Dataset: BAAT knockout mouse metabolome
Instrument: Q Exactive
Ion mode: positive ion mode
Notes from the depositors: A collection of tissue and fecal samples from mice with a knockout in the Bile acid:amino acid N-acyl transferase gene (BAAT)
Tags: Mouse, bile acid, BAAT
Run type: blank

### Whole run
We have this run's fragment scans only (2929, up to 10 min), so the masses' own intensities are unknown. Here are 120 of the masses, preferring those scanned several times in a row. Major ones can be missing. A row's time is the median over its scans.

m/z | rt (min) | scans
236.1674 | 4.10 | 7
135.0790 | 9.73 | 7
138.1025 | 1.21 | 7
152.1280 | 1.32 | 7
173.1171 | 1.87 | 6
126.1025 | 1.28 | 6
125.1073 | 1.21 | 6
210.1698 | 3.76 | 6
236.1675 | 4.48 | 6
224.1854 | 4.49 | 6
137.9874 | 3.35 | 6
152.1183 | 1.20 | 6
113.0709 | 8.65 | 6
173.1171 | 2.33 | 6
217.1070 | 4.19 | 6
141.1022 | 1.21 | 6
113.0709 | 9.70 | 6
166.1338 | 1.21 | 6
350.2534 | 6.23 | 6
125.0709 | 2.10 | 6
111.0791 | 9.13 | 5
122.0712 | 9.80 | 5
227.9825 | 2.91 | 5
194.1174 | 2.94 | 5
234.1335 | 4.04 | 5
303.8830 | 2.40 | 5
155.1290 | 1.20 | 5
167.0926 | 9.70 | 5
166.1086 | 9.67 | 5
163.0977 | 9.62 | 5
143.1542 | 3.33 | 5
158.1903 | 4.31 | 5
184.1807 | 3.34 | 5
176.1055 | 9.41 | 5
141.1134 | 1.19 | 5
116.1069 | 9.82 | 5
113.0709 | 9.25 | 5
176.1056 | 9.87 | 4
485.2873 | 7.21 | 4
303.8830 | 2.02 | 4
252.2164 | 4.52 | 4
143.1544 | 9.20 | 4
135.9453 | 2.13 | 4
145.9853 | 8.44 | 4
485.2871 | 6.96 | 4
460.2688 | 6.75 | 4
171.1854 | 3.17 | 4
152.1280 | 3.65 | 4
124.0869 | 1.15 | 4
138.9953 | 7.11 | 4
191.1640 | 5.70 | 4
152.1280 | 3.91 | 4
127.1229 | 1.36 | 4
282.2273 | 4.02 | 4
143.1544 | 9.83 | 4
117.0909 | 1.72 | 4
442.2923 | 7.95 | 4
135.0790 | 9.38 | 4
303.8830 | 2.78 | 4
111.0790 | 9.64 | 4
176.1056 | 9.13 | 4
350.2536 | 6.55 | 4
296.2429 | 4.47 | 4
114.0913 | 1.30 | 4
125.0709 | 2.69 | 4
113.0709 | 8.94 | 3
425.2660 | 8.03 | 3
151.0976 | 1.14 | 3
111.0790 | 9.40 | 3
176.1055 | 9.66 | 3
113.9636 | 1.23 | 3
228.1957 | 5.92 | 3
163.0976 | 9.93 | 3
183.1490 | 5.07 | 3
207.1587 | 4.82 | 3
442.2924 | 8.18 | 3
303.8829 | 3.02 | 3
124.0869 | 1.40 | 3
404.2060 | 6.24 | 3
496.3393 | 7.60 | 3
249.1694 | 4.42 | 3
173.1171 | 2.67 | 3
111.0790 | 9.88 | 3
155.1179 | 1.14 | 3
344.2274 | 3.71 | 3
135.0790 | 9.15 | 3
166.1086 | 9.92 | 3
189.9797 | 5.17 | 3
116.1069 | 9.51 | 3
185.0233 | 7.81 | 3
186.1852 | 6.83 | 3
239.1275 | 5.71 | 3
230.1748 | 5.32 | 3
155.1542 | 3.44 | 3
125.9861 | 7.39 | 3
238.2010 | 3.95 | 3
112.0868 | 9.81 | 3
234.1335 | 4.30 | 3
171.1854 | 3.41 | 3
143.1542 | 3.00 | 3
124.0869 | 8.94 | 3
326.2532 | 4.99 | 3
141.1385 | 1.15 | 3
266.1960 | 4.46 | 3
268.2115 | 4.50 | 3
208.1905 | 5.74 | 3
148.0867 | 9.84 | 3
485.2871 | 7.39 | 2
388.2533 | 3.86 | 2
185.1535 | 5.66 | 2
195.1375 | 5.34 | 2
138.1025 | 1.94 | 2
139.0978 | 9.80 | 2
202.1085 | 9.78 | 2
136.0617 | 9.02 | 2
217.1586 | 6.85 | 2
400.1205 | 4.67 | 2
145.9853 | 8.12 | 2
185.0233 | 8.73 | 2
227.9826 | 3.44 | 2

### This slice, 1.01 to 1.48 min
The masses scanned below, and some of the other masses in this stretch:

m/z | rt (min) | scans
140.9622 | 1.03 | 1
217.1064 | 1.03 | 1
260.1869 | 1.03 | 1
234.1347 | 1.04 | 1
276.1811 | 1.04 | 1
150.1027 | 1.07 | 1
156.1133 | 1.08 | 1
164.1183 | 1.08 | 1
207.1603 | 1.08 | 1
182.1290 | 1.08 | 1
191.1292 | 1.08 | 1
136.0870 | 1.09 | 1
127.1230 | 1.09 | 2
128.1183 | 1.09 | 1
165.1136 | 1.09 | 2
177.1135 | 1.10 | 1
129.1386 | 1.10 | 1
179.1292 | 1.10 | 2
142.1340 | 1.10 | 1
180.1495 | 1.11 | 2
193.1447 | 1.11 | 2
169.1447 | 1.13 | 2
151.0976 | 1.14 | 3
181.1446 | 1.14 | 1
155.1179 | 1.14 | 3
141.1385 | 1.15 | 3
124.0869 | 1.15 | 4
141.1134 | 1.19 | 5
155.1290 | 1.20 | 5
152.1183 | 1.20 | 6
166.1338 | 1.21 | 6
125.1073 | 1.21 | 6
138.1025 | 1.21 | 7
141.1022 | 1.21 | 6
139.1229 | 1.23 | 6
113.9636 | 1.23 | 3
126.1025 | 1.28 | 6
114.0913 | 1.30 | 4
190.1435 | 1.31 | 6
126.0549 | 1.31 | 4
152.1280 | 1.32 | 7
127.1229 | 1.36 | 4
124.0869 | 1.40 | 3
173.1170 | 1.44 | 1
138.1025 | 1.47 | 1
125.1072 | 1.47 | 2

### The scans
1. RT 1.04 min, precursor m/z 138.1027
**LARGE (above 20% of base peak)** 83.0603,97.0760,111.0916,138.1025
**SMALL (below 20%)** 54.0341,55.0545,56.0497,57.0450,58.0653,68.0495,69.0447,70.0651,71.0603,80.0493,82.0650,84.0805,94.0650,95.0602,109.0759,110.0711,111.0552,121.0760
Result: Composition C7H12N3+; not identified further.
Fragment ions:
- 54.0341 C3H4N+
- 55.0545 C4H7+
- 56.0497 C3H6N+
- 57.0450 C2H5N2+
- 58.0653 C3H8N+
- 68.0495 C4H6N+
- 69.0447 C3H5N2+
- 70.0651 C4H8N+
- 71.0603 C3H7N2+
- 80.0493 C5H6N+
- 82.0650 C5H8N+
- 83.0603 C4H7N2+
- 84.0805 C5H10N+
- 94.0650 C6H8N+
- 95.0602 C5H7N2+
- 97.0760 C5H9N2+
- 111.0916 C6H11N2+
- 121.0760 C7H9N2+
- 138.1025 precursor

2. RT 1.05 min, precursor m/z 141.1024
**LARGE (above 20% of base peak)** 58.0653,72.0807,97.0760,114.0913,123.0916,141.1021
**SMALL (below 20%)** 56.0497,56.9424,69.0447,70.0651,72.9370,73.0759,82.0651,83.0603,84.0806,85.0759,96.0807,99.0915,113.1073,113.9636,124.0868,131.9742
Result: Likely formula C7H12N2O ([M+H]+, ion C7H13N2O+).
Fragment ions:
- 56.0497 C3H6N+
- 58.0653 C3H8N+
- 69.0447 C3H5N2+
- 70.0651 C4H8N+
- 72.0807 C4H10N+
- 73.0759 C3H9N2+
- 82.0651 C5H8N+
- 83.0603 C4H7N2+
- 84.0806 C5H10N+
- 85.0759 C4H9N2+
- 96.0807 C6H10N+
- 97.0760 C5H9N2+
- 99.0915 C5H11N2+
- 113.1073 C6H13N2+
- 114.0913 C6H12NO+
- 123.0916 C7H11N2+
- 141.1021 precursor

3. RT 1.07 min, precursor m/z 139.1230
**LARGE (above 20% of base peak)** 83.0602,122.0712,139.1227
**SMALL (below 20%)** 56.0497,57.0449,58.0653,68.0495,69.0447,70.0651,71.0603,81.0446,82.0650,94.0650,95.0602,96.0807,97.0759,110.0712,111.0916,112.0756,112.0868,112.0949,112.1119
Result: Composition C8H15N2+; not identified further.
Fragment ions:
- 56.0497 C3H6N+
- 57.0449 C2H5N2+
- 58.0653 C3H8N+
- 68.0495 C4H6N+
- 69.0447 C3H5N2+
- 70.0651 C4H8N+
- 71.0603 C3H7N2+
- 81.0446 C4H5N2+
- 82.0650 C5H8N+
- 83.0602 C4H7N2+
- 94.0650 C6H8N+
- 95.0602 C5H7N2+
- 96.0807 C6H10N+
- 97.0759 C5H9N2+
- 111.0916 C6H11N2+
- 112.1119 C7H14N+
- 139.1227 precursor

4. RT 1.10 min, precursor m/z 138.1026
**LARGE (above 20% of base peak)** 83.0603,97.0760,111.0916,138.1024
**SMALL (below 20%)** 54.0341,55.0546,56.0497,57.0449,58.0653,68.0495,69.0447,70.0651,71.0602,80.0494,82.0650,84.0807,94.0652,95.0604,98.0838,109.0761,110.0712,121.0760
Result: Composition C7H12N3+; not identified further.
Fragment ions:
- 54.0341 C3H4N+
- 55.0546 C4H7+
- 56.0497 C3H6N+
- 57.0449 C2H5N2+
- 58.0653 C3H8N+
- 68.0495 C4H6N+
- 69.0447 C3H5N2+
- 70.0651 C4H8N+
- 71.0602 C3H7N2+
- 80.0494 C5H6N+
- 82.0650 C5H8N+
- 83.0603 C4H7N2+
- 94.0652 C6H8N+
- 95.0604 C5H7N2+
- 97.0760 C5H9N2+
- 111.0916 C6H11N2+
- 121.0760 C7H9N2+
- 138.1024 precursor

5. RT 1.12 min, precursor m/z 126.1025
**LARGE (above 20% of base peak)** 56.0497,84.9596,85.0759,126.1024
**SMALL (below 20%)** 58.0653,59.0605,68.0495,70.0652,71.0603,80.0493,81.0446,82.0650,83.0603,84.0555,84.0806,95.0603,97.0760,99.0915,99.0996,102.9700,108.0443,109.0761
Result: Composition C6H12N3+; not identified further.
Fragment ions:
- 56.0497 C3H6N+
- 58.0653 C3H8N+
- 59.0605 C2H7N2+
- 68.0495 C4H6N+
- 70.0652 C4H8N+
- 71.0603 C3H7N2+
- 80.0493 C5H6N+
- 81.0446 C4H5N2+
- 82.0650 C5H8N+
- 83.0603 C4H7N2+
- 84.0555 C3H6N3+
- 84.0806 C5H10N+
- 85.0759 C4H9N2+
- 95.0603 C5H7N2+
- 97.0760 C5H9N2+
- 99.0915 C5H11N2+
- 109.0761 C6H9N2+
- 126.1024 precursor

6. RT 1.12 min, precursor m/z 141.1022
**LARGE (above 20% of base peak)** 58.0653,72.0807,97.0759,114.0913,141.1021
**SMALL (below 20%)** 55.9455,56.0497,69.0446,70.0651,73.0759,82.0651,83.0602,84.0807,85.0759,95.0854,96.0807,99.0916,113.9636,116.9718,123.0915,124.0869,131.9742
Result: Composition C7H13N2O+; not identified further.
Fragment ions:
- 56.0497 C3H6N+
- 58.0653 C3H8N+
- 69.0446 C3H5N2+
- 70.0651 C4H8N+
- 72.0807 C4H10N+
- 73.0759 C3H9N2+
- 82.0651 C5H8N+
- 83.0602 C4H7N2+
- 84.0807 C5H10N+
- 85.0759 C4H9N2+
- 96.0807 C6H10N+
- 97.0759 C5H9N2+
- 99.0916 C5H11N2+
- 114.0913 C6H12NO+
- 123.0915 C7H11N2+
- 141.1021 precursor

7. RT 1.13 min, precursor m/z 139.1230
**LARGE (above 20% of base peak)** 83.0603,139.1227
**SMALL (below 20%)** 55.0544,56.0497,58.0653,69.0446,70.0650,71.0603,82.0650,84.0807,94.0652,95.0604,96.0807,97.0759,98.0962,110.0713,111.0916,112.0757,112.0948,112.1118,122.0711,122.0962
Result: Composition C8H15N2+; not identified further.
Fragment ions:
- 55.0544 C4H7+
- 56.0497 C3H6N+
- 58.0653 C3H8N+
- 69.0446 C3H5N2+
- 70.0650 C4H8N+
- 71.0603 C3H7N2+
- 82.0650 C5H8N+
- 83.0603 C4H7N2+
- 84.0807 C5H10N+
- 94.0652 C6H8N+
- 95.0604 C5H7N2+
- 96.0807 C6H10N+
- 97.0759 C5H9N2+
- 98.0962 C6H12N+
- 111.0916 C6H11N2+
- 112.1118 C7H14N+
- 122.0962 C8H12N+
- 139.1227 precursor

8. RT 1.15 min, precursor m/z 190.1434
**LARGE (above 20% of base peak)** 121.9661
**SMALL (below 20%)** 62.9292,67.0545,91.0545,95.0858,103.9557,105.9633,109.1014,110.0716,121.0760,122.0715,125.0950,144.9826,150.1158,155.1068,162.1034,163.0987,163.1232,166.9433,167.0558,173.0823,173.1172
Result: Likely formula C9H16O3 ([M+NH4]+, ion C9H20NO3+). Much of the strong signal is not assigned to this ion.

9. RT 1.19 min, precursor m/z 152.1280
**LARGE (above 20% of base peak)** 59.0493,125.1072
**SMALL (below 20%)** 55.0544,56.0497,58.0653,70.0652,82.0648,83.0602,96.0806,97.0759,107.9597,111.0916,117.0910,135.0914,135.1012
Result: Likely formula C6H14O3 ([M+NH4]+, ion C6H18NO3+).
Fragment ions:
- 59.0493 C3H7O+
- 117.0910 C6H13O2+
Candidates for C6H14O3 [M+NH4]+, with the chance of each:
- 1,1'-oxydi-2-propanol, CC(O)COCC(C)O: 6%
- poly(propylene glycol) macromolecule, CC(O)COC(C)CO: 5%
- other: 89%

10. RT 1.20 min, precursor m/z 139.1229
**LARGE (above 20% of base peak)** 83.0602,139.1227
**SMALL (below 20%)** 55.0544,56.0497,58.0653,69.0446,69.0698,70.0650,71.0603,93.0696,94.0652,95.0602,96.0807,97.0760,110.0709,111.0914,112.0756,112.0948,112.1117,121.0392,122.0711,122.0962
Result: Composition C8H15N2+; not identified further.
Fragment ions:
- 55.0544 C4H7+
- 56.0497 C3H6N+
- 58.0653 C3H8N+
- 69.0446 C3H5N2+
- 69.0698 C5H9+
- 70.0650 C4H8N+
- 71.0603 C3H7N2+
- 83.0602 C4H7N2+
- 93.0696 C7H9+
- 94.0652 C6H8N+
- 95.0602 C5H7N2+
- 96.0807 C6H10N+
- 97.0760 C5H9N2+
- 111.0914 C6H11N2+
- 112.1117 C7H14N+
- 122.0962 C8H12N+
- 139.1227 precursor

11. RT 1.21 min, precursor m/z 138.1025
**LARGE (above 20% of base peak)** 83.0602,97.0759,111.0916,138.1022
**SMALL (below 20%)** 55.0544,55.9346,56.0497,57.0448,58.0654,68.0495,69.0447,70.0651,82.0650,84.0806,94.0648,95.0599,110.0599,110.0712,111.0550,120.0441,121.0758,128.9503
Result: Composition C7H12N3+; not identified further.
Fragment ions:
- 55.0544 C4H7+
- 56.0497 C3H6N+
- 57.0448 C2H5N2+
- 58.0654 C3H8N+
- 68.0495 C4H6N+
- 69.0447 C3H5N2+
- 70.0651 C4H8N+
- 82.0650 C5H8N+
- 83.0602 C4H7N2+
- 84.0806 C5H10N+
- 94.0648 C6H8N+
- 95.0599 C5H7N2+
- 97.0759 C5H9N2+
- 110.0712 C5H8N3+
- 111.0916 C6H11N2+
- 121.0758 C7H9N2+
- 138.1022 precursor

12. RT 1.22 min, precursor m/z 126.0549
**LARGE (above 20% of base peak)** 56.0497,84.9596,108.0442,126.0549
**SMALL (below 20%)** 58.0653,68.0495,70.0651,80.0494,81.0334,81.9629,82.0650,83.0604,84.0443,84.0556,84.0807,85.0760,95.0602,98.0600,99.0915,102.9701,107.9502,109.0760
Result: Likely formula C6H7NO2 ([M+H]+, ion C6H8NO2+).
Fragment ions:
- 56.0497 C3H6N+
- 68.0495 C4H6N+
- 70.0651 C4H8N+
- 80.0494 C5H6N+
- 81.0334 C5H5O+
- 82.0650 C5H8N+
- 84.0443 C4H6NO+
- 98.0600 C5H8NO+
- 108.0442 C6H6NO+
- 126.0549 precursor
Candidates for C6H7NO2 [M+H]+, with the chance of each:
- 4-Aminocatechol, Nc1ccc(O)c(O)c1: 11%
- 4-aminobenzene-1,3-diol, Nc1ccc(O)cc1O: 4%
- other: 85%

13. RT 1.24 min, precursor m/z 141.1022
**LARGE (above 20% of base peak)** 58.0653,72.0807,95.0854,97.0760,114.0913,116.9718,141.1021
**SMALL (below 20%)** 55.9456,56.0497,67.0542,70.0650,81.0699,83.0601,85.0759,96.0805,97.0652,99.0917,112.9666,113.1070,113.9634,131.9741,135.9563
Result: Composition C7H13N2O+; not identified further.
Fragment ions:
- 56.0497 C3H6N+
- 58.0653 C3H8N+
- 67.0542 C5H7+
- 70.0650 C4H8N+
- 72.0807 C4H10N+
- 81.0699 C6H9+
- 83.0601 C4H7N2+
- 85.0759 C4H9N2+
- 96.0805 C6H10N+
- 97.0652 C6H9O+
- 97.0760 C5H9N2+
- 99.0917 C5H11N2+
- 113.1070 C6H13N2+
- 114.0913 C6H12NO+
- 141.1021 precursor

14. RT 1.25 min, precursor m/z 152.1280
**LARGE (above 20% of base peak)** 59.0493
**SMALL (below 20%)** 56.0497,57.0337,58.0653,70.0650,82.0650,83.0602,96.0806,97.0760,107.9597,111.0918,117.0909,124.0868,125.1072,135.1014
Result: Likely formula C6H14O3 ([M+NH4]+, ion C6H18NO3+).
Fragment ions:
- 59.0493 C3H7O+
- 117.0909 C6H13O2+
Candidates for C6H14O3 [M+NH4]+, with the chance of each:
- 1,1'-oxydi-2-propanol, CC(O)COCC(C)O: 6%
- poly(propylene glycol) macromolecule, CC(O)COC(C)CO: 5%
- other: 89%

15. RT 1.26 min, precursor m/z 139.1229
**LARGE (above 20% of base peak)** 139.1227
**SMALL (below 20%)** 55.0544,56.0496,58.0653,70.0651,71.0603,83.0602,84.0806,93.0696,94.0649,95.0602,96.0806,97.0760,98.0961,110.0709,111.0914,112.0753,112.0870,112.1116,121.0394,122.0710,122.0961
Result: Composition C8H15N2+; not identified further.
Fragment ions:
- 55.0544 C4H7+
- 56.0496 C3H6N+
- 58.0653 C3H8N+
- 70.0651 C4H8N+
- 71.0603 C3H7N2+
- 83.0602 C4H7N2+
- 84.0806 C5H10N+
- 93.0696 C7H9+
- 94.0649 C6H8N+
- 95.0602 C5H7N2+
- 96.0806 C6H10N+
- 97.0760 C5H9N2+
- 98.0961 C6H12N+
- 111.0914 C6H11N2+
- 112.1116 C7H14N+
- 122.0961 C8H12N+
- 139.1227 precursor

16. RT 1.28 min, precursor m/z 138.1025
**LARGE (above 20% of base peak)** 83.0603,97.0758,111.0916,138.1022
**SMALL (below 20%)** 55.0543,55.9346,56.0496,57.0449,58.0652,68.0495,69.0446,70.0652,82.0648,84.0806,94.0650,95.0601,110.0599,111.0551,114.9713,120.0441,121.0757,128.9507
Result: Composition C7H12N3+; not identified further.
Fragment ions:
- 55.0543 C4H7+
- 56.0496 C3H6N+
- 57.0449 C2H5N2+
- 58.0652 C3H8N+
- 68.0495 C4H6N+
- 69.0446 C3H5N2+
- 70.0652 C4H8N+
- 82.0648 C5H8N+
- 83.0603 C4H7N2+
- 84.0806 C5H10N+
- 94.0650 C6H8N+
- 95.0601 C5H7N2+
- 97.0758 C5H9N2+
- 111.0916 C6H11N2+
- 121.0757 C7H9N2+
- 138.1022 precursor

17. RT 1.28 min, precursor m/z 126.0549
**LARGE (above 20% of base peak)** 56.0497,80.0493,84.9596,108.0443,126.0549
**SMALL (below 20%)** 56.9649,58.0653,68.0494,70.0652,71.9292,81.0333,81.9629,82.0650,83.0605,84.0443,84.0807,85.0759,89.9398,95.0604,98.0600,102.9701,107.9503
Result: Likely formula C6H7NO2 ([M+H]+, ion C6H8NO2+).
Fragment ions:
- 56.0497 C3H6N+
- 68.0494 C4H6N+
- 70.0652 C4H8N+
- 80.0493 C5H6N+
- 81.0333 C5H5O+
- 82.0650 C5H8N+
- 84.0443 C4H6NO+
- 98.0600 C5H8NO+
- 108.0443 C6H6NO+
- 126.0549 precursor
Candidates for C6H7NO2 [M+H]+, with the chance of each:
- 4-Aminocatechol, Nc1ccc(O)c(O)c1: 11%
- 4-aminobenzene-1,3-diol, Nc1ccc(O)cc1O: 4%
- other: 85%

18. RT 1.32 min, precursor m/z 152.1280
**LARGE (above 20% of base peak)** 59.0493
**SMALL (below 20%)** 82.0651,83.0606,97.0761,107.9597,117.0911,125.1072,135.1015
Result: Likely formula C6H14O3 ([M+NH4]+, ion C6H18NO3+). Class: Organooxygen compounds.
Fragment ions:
- 59.0493 C3H7O+
- 117.0911 C6H13O2+
Candidates for C6H14O3 [M+NH4]+, with the chance of each:
- 1,1'-oxydi-2-propanol, CC(O)COCC(C)O: 6%
- poly(propylene glycol) macromolecule, CC(O)COC(C)CO: 5%
- other: 89%

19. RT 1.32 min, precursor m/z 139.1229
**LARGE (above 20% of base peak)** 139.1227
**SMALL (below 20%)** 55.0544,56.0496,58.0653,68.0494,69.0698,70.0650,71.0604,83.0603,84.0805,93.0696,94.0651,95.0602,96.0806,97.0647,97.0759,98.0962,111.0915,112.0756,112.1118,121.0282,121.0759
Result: Composition C8H15N2+; not identified further.
Fragment ions:
- 55.0544 C4H7+
- 56.0496 C3H6N+
- 58.0653 C3H8N+
- 68.0494 C4H6N+
- 69.0698 C5H9+
- 70.0650 C4H8N+
- 71.0604 C3H7N2+
- 83.0603 C4H7N2+
- 84.0805 C5H10N+
- 93.0696 C7H9+
- 94.0651 C6H8N+
- 95.0602 C5H7N2+
- 96.0806 C6H10N+
- 97.0759 C5H9N2+
- 98.0962 C6H12N+
- 111.0915 C6H11N2+
- 112.1118 C7H14N+
- 139.1227 precursor

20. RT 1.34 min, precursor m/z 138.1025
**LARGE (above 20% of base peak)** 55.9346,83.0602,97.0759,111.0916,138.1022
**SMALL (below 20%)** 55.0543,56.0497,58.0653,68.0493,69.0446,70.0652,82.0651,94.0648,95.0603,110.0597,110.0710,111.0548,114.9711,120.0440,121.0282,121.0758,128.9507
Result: Composition C7H12N3+; not identified further.
Fragment ions:
- 55.0543 C4H7+
- 56.0497 C3H6N+
- 58.0653 C3H8N+
- 68.0493 C4H6N+
- 69.0446 C3H5N2+
- 70.0652 C4H8N+
- 82.0651 C5H8N+
- 83.0602 C4H7N2+
- 94.0648 C6H8N+
- 95.0603 C5H7N2+
- 97.0759 C5H9N2+
- 110.0710 C5H8N3+
- 111.0916 C6H11N2+
- 121.0758 C7H9N2+
- 138.1022 precursor

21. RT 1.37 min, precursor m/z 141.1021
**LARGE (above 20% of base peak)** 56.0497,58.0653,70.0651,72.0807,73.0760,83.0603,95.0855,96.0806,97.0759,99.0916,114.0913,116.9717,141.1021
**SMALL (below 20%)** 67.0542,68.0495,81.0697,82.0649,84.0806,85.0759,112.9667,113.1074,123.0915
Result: Composition C7H13N2O+; not identified further.
Fragment ions:
- 56.0497 C3H6N+
- 58.0653 C3H8N+
- 67.0542 C5H7+
- 68.0495 C4H6N+
- 70.0651 C4H8N+
- 72.0807 C4H10N+
- 73.0760 C3H9N2+
- 81.0697 C6H9+
- 82.0649 C5H8N+
- 83.0603 C4H7N2+
- 84.0806 C5H10N+
- 85.0759 C4H9N2+
- 96.0806 C6H10N+
- 97.0759 C5H9N2+
- 99.0916 C5H11N2+
- 113.1074 C6H13N2+
- 114.0913 C6H12NO+
- 123.0915 C7H11N2+
- 141.1021 precursor

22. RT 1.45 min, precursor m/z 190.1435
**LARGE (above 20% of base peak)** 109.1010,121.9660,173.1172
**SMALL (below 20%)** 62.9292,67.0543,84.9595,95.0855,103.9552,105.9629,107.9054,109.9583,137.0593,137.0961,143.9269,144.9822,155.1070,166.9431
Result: Likely formula C9H16O3 ([M+NH4]+, ion C9H20NO3+). Much of the strong signal is not assigned to this ion.

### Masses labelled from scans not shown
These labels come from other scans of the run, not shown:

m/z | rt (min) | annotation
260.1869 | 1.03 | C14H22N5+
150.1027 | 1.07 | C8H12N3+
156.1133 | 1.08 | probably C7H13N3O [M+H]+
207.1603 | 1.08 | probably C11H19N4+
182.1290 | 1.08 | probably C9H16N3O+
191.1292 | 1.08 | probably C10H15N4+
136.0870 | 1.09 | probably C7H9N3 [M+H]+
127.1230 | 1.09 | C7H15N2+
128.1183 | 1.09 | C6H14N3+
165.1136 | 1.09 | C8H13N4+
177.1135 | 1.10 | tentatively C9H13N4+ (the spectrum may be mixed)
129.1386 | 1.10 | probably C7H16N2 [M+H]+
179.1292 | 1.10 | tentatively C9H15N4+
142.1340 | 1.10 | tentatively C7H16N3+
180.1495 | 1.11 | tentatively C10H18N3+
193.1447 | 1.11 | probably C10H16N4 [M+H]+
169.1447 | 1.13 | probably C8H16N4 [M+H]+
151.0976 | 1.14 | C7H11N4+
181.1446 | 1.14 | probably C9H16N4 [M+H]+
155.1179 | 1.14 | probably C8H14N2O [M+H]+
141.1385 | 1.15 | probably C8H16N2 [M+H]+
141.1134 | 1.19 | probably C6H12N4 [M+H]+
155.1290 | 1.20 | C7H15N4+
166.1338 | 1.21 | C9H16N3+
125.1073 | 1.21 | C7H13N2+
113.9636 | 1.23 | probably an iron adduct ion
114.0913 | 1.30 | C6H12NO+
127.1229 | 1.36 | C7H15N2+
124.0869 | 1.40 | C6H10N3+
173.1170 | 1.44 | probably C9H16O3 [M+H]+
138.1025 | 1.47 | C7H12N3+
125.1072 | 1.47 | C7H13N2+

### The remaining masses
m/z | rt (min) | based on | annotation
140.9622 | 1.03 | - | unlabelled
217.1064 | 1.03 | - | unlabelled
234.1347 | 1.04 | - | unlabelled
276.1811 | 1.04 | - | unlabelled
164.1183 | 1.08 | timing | probably [M+H-NH3]+ of the molecule that gives 181.1446 (C9H16N4)
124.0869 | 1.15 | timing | probably [M+H-NH3]+ of the molecule that gives 141.1134 (C6H12N4)
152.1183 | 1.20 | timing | probably [M+H-NH3]+ of the molecule that gives 169.1447 (C8H16N4)
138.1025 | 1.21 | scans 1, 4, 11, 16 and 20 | C7H12N3+
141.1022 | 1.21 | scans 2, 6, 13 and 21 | probably C7H12N2O [M+H]+
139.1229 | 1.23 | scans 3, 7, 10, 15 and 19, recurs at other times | C8H15N2+ (perhaps background, or a peak's tail)
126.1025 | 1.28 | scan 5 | C6H12N3+
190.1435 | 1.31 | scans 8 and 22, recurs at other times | probably C9H16O3 [M+NH4]+ (the spectrum may be mixed) (perhaps background, or a peak's tail)
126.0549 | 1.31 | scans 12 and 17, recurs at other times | probably C6H7NO2 [M+H]+ (perhaps background, or a peak's tail)
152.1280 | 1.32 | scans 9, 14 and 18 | probably C6H14O3 [M+NH4]+

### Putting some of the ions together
- At 1.13 min, 2 masses probably come from one molecule, C8H16N4: 169.1447 [M+H]+ and 152.1183 [M+H-NH3]+.
- At 1.14 min, 2 masses probably come from one molecule, C9H16N4: 181.1446 [M+H]+ and 164.1183 [M+H-NH3]+.
- At 1.19 min, 2 masses probably come from one molecule, C6H12N4: 141.1134 [M+H]+ and 124.0869 [M+H-NH3]+.